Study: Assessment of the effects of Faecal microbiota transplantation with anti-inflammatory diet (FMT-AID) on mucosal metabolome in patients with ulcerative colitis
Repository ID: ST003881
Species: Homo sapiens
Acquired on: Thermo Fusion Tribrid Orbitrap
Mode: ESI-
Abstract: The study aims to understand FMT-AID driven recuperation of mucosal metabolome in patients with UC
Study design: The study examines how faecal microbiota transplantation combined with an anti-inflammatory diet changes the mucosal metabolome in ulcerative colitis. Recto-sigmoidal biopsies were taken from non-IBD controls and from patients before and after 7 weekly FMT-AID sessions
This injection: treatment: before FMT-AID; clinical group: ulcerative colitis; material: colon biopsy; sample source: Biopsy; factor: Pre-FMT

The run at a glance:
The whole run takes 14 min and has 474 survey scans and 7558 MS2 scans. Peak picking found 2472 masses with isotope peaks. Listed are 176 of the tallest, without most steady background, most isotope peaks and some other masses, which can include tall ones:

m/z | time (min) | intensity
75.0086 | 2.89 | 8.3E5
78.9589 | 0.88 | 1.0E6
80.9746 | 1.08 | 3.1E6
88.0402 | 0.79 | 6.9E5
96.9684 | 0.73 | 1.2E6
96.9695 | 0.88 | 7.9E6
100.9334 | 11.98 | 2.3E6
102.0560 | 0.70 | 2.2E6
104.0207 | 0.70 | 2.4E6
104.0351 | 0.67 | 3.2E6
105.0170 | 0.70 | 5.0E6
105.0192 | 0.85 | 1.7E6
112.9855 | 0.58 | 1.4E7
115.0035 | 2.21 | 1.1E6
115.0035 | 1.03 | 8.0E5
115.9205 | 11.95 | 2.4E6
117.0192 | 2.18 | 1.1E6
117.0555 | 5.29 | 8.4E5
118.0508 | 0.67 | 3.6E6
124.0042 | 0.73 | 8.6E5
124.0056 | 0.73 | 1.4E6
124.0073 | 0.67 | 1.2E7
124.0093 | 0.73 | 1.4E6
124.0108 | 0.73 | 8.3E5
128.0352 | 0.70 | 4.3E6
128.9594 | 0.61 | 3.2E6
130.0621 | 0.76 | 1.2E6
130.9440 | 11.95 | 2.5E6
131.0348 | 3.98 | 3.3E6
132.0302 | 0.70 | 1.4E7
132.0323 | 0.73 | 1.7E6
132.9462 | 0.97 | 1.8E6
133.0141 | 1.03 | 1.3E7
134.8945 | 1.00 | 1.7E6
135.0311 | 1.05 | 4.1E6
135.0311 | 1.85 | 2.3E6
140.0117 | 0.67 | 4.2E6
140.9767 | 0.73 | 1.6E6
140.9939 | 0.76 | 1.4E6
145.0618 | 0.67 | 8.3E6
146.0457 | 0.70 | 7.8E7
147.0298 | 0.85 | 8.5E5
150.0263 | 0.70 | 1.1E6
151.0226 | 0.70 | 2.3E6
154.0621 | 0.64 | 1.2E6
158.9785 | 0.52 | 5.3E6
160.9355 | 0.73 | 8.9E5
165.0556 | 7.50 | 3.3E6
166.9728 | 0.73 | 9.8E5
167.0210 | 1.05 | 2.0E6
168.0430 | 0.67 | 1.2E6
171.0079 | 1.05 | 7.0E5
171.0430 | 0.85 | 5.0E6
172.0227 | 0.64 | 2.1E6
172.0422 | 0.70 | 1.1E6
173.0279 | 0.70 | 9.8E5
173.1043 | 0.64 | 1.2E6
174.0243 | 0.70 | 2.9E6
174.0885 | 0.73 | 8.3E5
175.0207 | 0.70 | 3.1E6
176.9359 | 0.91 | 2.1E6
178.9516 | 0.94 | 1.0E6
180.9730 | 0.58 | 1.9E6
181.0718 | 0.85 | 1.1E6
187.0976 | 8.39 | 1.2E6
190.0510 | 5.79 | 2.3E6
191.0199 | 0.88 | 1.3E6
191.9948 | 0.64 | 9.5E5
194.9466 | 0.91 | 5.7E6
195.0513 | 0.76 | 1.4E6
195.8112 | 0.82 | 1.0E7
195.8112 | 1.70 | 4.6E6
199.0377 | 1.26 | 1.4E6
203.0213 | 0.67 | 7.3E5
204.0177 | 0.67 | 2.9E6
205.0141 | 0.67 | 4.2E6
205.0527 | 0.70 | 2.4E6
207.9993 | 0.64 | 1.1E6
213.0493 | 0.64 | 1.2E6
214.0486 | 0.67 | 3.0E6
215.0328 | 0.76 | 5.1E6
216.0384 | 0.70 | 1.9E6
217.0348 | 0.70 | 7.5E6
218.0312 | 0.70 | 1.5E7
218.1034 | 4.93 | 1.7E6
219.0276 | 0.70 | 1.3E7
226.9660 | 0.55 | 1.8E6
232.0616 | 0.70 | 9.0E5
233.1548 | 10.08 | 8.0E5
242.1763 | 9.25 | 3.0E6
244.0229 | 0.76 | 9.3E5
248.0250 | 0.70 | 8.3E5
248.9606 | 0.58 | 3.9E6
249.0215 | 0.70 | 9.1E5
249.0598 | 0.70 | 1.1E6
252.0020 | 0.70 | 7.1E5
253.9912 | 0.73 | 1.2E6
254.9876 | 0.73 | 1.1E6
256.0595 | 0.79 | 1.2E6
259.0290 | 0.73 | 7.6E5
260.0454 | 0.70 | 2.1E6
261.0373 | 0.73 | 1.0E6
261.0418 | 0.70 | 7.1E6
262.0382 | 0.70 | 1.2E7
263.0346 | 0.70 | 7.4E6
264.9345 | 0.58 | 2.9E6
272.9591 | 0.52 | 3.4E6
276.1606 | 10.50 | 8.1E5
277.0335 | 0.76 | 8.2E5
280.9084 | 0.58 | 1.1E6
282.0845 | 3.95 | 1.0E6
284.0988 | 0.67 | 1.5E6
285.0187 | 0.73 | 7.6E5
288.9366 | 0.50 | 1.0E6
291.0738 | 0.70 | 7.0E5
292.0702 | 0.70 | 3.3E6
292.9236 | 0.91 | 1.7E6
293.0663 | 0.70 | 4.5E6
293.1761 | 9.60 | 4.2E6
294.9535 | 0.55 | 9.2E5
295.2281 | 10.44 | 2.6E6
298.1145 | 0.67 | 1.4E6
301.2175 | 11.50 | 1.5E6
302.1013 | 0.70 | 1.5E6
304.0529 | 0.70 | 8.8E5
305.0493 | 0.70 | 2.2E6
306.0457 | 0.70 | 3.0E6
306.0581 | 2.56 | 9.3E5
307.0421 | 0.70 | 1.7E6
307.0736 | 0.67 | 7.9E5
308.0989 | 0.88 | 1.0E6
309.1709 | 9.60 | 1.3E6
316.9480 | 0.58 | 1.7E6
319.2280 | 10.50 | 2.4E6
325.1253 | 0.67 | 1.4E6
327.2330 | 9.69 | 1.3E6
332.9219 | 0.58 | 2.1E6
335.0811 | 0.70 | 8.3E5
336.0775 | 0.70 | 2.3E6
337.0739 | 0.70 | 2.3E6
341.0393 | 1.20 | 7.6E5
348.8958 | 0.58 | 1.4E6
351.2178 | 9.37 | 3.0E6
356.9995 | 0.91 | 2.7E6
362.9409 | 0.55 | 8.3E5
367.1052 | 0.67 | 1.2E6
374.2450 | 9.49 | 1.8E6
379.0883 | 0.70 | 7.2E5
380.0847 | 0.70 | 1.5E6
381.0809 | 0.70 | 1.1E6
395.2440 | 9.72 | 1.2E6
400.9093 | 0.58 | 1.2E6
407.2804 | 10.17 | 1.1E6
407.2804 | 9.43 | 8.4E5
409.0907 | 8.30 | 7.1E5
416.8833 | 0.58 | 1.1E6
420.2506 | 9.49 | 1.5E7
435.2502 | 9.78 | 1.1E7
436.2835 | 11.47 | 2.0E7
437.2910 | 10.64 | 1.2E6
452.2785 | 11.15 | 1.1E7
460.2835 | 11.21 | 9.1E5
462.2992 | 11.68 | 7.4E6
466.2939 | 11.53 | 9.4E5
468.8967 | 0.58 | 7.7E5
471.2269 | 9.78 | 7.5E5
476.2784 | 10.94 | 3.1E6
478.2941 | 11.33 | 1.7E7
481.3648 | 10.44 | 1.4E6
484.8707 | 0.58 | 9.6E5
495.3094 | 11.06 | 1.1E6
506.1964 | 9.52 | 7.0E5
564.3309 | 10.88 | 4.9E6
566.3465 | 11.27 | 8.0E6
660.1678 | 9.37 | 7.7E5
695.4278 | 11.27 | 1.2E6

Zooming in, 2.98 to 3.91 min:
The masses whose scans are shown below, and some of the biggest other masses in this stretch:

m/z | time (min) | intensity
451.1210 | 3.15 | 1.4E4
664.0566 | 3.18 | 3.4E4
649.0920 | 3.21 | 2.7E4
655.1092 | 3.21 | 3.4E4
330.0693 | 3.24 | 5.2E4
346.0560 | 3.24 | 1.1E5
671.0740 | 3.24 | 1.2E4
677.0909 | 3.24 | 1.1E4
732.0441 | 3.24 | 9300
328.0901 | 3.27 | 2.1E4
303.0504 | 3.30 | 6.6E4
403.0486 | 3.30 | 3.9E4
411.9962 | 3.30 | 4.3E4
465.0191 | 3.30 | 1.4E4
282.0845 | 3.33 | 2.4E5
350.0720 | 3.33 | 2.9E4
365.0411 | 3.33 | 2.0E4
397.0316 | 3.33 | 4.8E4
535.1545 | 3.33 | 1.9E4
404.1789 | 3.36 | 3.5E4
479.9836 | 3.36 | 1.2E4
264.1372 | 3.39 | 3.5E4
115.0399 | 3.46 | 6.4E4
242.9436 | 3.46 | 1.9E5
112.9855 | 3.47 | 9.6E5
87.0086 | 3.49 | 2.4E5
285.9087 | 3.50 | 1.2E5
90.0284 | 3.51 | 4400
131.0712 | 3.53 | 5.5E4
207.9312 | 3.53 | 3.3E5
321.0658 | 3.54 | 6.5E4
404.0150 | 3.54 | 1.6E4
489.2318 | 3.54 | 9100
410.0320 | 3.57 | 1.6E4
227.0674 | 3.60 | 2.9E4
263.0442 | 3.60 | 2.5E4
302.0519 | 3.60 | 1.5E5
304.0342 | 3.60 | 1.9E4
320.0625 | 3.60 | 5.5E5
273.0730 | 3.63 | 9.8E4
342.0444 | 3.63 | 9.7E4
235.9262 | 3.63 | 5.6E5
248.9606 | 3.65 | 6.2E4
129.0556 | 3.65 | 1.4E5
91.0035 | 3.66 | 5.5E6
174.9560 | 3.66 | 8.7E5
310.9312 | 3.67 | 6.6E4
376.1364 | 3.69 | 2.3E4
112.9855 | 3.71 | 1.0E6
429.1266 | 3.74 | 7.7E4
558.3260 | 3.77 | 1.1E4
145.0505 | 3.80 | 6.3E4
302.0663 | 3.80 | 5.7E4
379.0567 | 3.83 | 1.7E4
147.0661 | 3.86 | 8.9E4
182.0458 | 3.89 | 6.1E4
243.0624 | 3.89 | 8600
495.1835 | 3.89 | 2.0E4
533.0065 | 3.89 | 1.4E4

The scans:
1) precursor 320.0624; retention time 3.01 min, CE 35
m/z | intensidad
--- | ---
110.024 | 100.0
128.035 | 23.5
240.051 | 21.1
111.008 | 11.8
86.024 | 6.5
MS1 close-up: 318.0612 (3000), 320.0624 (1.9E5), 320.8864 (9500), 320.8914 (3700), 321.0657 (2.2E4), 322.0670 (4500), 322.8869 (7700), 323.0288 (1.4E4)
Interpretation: Likely formula C11H15NO10 ([M-H]-, ion C11H14NO10-). Likely class: Carboxylic acids and derivatives.
Ranked candidates for C11H15NO10 [M-H]-: O=C(O)CCC(NC(=O)CC(O)(CC(=O)O)C(=O)O)C(=O)O 47%; O=C(O)CCC(NC(=O)C(O)(CC(=O)O)CC(=O)O)C(=O)O 30%; something else 23%
Assigned peaks: 86.024 = C3H4NO2-; 110.024 = C5H4NO2-; 111.008 = C5H3O3-; 128.035 = C5H6NO3- loss of C6H8O7; 240.051 = C10H10NO6- loss of CH4O4

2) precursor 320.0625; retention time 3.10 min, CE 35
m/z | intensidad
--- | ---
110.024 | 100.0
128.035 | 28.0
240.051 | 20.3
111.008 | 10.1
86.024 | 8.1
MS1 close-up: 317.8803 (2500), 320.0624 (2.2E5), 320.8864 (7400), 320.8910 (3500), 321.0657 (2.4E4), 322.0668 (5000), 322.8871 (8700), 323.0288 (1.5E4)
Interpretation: Likely formula C11H15NO10 ([M-H]-, ion C11H14NO10-). Likely class: Carboxylic acids and derivatives.
Ranked candidates for C11H15NO10 [M-H]-: O=C(O)CCC(NC(=O)CC(O)(CC(=O)O)C(=O)O)C(=O)O 47%; O=C(O)CCC(NC(=O)C(O)(CC(=O)O)CC(=O)O)C(=O)O 30%; something else 23%
Assigned peaks: 86.024 = C3H4NO2-; 110.024 = C5H4NO2-; 111.008 = C5H3O3-; 128.035 = C5H6NO3- loss of C6H8O7; 240.051 = C10H10NO6- loss of CH4O4

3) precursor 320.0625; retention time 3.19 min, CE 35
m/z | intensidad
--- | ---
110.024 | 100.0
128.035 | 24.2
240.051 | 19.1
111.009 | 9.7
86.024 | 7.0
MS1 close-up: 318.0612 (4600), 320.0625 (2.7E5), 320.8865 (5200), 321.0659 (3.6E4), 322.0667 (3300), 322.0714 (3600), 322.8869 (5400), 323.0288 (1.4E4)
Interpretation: Likely formula C11H15NO10 ([M-H]-, ion C11H14NO10-). Likely class: Carboxylic acids and derivatives.
Ranked candidates for C11H15NO10 [M-H]-: O=C(O)CCC(NC(=O)CC(O)(CC(=O)O)C(=O)O)C(=O)O 47%; O=C(O)CCC(NC(=O)C(O)(CC(=O)O)CC(=O)O)C(=O)O 30%; something else 23%
Assigned peaks: 86.024 = C3H4NO2-; 110.024 = C5H4NO2-; 111.009 = C5H3O3-; 128.035 = C5H6NO3- loss of C6H8O7; 240.051 = C10H10NO6- loss of CH4O4

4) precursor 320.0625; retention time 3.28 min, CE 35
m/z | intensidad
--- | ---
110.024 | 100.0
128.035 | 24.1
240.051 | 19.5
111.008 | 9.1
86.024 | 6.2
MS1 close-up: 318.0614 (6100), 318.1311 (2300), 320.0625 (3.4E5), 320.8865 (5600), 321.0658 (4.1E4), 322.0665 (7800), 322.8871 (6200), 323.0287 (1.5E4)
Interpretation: Likely formula C11H15NO10 ([M-H]-, ion C11H14NO10-). Likely class: Carboxylic acids and derivatives.
Ranked candidates for C11H15NO10 [M-H]-: O=C(O)CCC(NC(=O)CC(O)(CC(=O)O)C(=O)O)C(=O)O 47%; O=C(O)CCC(NC(=O)C(O)(CC(=O)O)CC(=O)O)C(=O)O 30%; something else 23%
Assigned peaks: 86.024 = C3H4NO2-; 110.024 = C5H4NO2-; 111.008 = C5H3O3-; 128.035 = C5H6NO3- loss of C6H8O7; 240.051 = C10H10NO6- loss of CH4O4

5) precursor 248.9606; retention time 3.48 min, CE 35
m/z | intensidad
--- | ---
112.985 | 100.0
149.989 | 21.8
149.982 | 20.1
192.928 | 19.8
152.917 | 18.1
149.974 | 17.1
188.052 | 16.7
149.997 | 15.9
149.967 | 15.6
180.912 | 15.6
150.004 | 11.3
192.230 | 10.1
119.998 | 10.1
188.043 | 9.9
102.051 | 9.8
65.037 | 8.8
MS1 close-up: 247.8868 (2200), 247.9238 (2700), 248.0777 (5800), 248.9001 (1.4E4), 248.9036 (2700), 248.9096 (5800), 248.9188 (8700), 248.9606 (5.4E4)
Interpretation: Reads as inorganic or metal-containing ion.

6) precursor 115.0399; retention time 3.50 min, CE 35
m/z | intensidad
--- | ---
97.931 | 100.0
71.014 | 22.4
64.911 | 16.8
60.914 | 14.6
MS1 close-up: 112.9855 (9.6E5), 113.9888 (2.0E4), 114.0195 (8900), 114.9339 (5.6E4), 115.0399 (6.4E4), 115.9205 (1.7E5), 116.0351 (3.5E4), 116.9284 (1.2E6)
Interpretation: Composition C5H7O3-; not identified further. A better scan would help confirm this. Much of the strong signal is not assigned to this ion. The spectrum may be mixed.

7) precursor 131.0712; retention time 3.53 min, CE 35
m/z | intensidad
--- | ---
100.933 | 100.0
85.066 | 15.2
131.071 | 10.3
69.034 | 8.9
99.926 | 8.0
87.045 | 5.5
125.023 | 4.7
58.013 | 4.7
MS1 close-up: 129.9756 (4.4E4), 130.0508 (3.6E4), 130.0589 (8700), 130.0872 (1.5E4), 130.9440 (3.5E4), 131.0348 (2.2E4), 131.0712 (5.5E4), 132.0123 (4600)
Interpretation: Reads as inorganic or metal-containing ion. The spectrum may be mixed.

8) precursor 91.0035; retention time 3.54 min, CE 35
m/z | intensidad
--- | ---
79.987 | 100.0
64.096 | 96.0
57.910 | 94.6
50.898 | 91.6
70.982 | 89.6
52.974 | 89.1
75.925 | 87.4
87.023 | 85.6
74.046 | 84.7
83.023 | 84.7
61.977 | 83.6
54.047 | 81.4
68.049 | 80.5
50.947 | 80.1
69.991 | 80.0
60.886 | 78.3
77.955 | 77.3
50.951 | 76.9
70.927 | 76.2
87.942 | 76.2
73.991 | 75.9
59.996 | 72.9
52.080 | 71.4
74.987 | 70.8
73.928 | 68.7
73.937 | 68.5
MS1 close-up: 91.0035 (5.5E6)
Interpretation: Reads as inorganic or metal-containing ion.

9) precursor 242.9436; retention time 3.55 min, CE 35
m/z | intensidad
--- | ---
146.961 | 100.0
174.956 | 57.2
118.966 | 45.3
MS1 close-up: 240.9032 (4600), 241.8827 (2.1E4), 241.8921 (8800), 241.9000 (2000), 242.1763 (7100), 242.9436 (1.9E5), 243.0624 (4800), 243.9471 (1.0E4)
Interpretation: Reads as inorganic or metal-containing ion. A better scan would help confirm this.

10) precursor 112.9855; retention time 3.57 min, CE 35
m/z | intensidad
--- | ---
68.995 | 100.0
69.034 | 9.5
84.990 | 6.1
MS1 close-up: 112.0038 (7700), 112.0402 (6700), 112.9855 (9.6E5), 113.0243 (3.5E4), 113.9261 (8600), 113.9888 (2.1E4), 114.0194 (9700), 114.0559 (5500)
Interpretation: Likely Trifluoroacetic acid, O=C(O)C(F)(F)F (C2HF3O2, [M-H]-). Likely class: Carboxylic acids and derivatives.
Ranked candidates for C2HF3O2 [M-H]-: Trifluoroacetic acid, O=C(O)C(F)(F)F 81%; something else 19%
Assigned peaks: 68.995 = CF3- loss of CO2; 84.990 = CF3O- loss of CO

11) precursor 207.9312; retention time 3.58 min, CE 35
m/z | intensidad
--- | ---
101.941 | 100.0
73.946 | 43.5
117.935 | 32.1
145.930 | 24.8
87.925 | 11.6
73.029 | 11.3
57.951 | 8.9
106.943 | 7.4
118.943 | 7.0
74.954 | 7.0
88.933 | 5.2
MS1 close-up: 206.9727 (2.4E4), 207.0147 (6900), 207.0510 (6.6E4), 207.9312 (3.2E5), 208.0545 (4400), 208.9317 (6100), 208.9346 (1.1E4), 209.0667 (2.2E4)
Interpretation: Reads as inorganic or metal-containing ion.

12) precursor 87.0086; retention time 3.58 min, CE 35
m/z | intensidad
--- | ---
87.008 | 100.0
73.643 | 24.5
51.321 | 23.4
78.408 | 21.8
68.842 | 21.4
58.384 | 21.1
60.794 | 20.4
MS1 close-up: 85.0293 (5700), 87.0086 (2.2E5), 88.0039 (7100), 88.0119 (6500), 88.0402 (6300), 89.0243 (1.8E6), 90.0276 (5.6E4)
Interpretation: Composition C3H3O3-; not identified further. May be an in-source fragment. Much of the strong signal is not assigned to this ion.

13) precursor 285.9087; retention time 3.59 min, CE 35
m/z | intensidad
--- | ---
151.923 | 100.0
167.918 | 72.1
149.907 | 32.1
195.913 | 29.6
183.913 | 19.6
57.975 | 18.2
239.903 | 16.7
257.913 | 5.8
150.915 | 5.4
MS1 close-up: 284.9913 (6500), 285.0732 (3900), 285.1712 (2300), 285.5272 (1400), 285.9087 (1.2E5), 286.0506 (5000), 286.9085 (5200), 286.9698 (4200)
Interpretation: Reads as inorganic or metal-containing ion.

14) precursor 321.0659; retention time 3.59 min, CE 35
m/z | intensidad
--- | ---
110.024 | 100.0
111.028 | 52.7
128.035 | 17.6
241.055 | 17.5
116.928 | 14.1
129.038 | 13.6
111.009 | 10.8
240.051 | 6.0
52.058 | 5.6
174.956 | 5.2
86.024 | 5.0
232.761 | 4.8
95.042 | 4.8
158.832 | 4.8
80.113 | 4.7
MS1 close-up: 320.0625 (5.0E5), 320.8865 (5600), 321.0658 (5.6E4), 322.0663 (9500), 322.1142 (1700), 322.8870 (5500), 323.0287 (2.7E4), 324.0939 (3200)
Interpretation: Likely formula C11H15NO10 ([M-H]-, ion C11H14NO10-). Likely class: Carboxylic acids and derivatives. What was isolated is the M+1 isotope of that ion.

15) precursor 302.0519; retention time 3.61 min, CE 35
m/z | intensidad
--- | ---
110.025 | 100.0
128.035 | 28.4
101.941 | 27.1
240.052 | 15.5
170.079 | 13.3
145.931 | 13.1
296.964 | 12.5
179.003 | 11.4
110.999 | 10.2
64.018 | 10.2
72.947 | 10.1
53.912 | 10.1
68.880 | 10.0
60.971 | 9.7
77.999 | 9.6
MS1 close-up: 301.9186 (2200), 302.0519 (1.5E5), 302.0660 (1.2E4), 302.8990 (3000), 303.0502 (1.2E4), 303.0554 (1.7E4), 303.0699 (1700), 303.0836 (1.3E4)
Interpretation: Likely formula C11H15NO10 ([M-H-H2O]-, ion C11H12NO9-). Likely class: Carboxylic acids and derivatives. This ion alone may not settle the call.
Assigned peaks: 64.018 = C4H2N-; 77.999 = C4NO-; 110.025 = C5H4NO2- loss of C6H8O7; 128.035 = C5H6NO3- loss of C6H6O6; 240.052 = C10H10NO6- loss of CH2O3

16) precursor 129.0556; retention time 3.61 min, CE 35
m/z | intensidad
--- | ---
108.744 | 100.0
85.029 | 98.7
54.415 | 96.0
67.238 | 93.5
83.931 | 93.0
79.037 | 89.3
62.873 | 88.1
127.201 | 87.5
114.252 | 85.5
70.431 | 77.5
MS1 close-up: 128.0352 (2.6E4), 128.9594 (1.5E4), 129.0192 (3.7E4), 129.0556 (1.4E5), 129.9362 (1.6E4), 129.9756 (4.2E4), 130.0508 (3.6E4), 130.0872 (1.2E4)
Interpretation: Best ion formula, uncertain: C6H9O3-. Much of the strong signal is not assigned to this ion.

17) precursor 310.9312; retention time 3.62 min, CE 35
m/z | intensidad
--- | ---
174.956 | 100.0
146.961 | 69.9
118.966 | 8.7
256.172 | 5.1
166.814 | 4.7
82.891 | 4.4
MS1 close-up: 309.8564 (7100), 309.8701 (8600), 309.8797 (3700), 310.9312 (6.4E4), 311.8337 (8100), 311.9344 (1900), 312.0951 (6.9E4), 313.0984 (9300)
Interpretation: Reads as inorganic or metal-containing ion.

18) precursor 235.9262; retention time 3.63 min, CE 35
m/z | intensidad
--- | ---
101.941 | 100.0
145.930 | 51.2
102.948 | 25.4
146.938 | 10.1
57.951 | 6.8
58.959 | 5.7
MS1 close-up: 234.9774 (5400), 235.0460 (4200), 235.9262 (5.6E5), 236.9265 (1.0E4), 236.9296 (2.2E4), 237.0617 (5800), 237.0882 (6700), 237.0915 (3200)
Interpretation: Reads as inorganic or metal-containing ion.

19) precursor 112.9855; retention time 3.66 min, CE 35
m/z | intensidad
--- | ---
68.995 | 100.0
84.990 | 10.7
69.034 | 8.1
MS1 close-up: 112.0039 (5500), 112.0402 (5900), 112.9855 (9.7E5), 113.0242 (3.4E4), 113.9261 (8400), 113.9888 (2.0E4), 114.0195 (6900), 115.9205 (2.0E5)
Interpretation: Likely Trifluoroacetic acid, O=C(O)C(F)(F)F (C2HF3O2, [M-H]-). Likely class: Carboxylic acids and derivatives.
Ranked candidates for C2HF3O2 [M-H]-: Trifluoroacetic acid, O=C(O)C(F)(F)F 81%; something else 19%
Assigned peaks: 68.995 = CF3- loss of CO2; 84.990 = CF3O- loss of CO

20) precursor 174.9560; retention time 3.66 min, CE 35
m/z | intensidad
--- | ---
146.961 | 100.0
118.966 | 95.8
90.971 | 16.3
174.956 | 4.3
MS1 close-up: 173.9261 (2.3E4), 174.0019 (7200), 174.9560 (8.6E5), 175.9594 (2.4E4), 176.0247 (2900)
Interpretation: Reads as calcium adduct ion (CaC3H3O6-).

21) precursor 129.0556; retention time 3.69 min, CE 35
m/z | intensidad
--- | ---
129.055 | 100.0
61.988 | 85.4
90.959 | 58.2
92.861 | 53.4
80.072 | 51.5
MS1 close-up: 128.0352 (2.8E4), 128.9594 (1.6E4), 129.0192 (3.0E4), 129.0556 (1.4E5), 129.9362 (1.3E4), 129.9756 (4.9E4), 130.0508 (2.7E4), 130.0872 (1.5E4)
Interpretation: Best ion formula, uncertain: C6H9O3-. A better scan would help confirm this. Much of the strong signal is not assigned to this ion.

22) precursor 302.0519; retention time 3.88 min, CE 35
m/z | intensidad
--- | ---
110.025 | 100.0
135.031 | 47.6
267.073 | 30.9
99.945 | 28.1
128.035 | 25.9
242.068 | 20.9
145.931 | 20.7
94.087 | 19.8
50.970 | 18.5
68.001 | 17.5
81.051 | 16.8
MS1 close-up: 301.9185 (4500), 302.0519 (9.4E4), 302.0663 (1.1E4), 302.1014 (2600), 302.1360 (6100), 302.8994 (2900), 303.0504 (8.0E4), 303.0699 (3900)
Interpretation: Best ion formula, uncertain: C11H12NO9-. A better scan would help confirm this.

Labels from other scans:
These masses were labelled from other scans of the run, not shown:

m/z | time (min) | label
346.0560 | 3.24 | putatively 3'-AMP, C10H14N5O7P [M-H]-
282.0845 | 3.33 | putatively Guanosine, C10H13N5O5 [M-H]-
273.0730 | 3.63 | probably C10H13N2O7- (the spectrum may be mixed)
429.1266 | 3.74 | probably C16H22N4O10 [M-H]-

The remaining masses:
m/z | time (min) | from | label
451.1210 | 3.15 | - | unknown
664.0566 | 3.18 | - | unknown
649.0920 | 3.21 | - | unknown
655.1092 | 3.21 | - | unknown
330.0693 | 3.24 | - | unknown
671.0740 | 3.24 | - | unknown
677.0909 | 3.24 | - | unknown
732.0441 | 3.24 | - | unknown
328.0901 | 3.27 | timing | probably [M+HCOO]- of the molecule that gives 282.0845 (putatively Guanosine)
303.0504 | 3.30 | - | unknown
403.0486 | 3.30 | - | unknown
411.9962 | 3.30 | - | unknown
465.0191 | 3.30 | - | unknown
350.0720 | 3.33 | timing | probably [M-H+HCOONa]- of the molecule that gives 282.0845 (putatively Guanosine)
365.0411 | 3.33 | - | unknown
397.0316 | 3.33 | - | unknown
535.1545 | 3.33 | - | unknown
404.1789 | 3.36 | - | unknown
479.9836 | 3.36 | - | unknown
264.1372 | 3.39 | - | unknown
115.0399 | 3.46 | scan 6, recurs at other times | probably C5H7O3- (the spectrum may be mixed) (perhaps background, or a peak's tail)
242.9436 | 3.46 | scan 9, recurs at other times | probably an inorganic or metal-containing ion (perhaps background, or a peak's tail)
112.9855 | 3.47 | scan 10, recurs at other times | likely Trifluoroacetic acid, C2HF3O2 [M-H]-, usually a lab contaminant (perhaps background, or a peak's tail)
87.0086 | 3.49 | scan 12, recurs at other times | probably C3H3O3- (the spectrum may be mixed) (perhaps background, or a peak's tail)
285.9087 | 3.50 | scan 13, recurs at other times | probably an inorganic or metal-containing ion (perhaps background, or a peak's tail)
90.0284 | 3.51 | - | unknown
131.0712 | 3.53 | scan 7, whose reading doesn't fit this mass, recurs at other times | unknown (perhaps background, or a peak's tail)
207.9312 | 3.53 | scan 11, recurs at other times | probably an inorganic or metal-containing ion (perhaps background, or a peak's tail)
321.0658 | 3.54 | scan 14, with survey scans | probably an isotope peak of 320.0625
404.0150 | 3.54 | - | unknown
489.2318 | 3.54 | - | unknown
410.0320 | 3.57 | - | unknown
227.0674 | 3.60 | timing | probably [M-H]- of the molecule that gives 273.0730 (C9H12N2O5)
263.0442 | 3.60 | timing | probably [M+Cl]- of the molecule that gives 273.0730 (C9H12N2O5)
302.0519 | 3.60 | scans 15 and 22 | probably C11H15NO10 [M-H-H2O]-
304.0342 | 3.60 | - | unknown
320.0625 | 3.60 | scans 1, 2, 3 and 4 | probably C11H15NO10 [M-H]-
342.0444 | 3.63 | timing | probably [M+Na-2H]- of the molecule that gives 320.0625 (C11H15NO10)
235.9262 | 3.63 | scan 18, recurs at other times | probably an inorganic or metal-containing ion (perhaps background, or a peak's tail)
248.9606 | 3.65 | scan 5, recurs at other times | probably an inorganic or metal-containing ion (perhaps background, or a peak's tail)
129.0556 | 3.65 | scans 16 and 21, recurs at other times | tentatively C6H9O3- (the spectrum may be mixed) (perhaps background, or a peak's tail)
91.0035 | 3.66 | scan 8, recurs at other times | probably an inorganic or metal-containing ion (perhaps background, or a peak's tail)
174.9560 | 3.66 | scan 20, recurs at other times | probably a calcium adduct ion (perhaps background, or a peak's tail)
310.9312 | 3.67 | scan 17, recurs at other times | probably an inorganic or metal-containing ion (perhaps background, or a peak's tail)
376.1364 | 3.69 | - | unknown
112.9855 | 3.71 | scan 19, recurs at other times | likely Trifluoroacetic acid, C2HF3O2 [M-H]-, usually a lab contaminant (perhaps background, or a peak's tail)
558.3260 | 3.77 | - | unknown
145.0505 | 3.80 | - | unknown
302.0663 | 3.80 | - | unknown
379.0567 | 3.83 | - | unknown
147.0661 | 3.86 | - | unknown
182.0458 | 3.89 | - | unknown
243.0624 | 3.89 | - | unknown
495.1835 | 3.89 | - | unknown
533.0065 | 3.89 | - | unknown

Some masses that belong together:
- At 3.33 min, 3 masses probably come from one molecule, putatively Guanosine (C10H13N5O5): 282.0845 [M-H]-, 328.0901 [M+HCOO]- and 350.0720 [M-H+HCOONa]-.
- At 3.60 min, 2 masses probably come from one molecule, C11H15NO10: 320.0625 [M-H]- and 342.0444 [M+Na-2H]-.
- At 3.63 min, 3 masses probably come from one molecule, C9H12N2O5: 273.0730 [M+HCOO]-, 227.0674 [M-H]- and 263.0442 [M+Cl]-.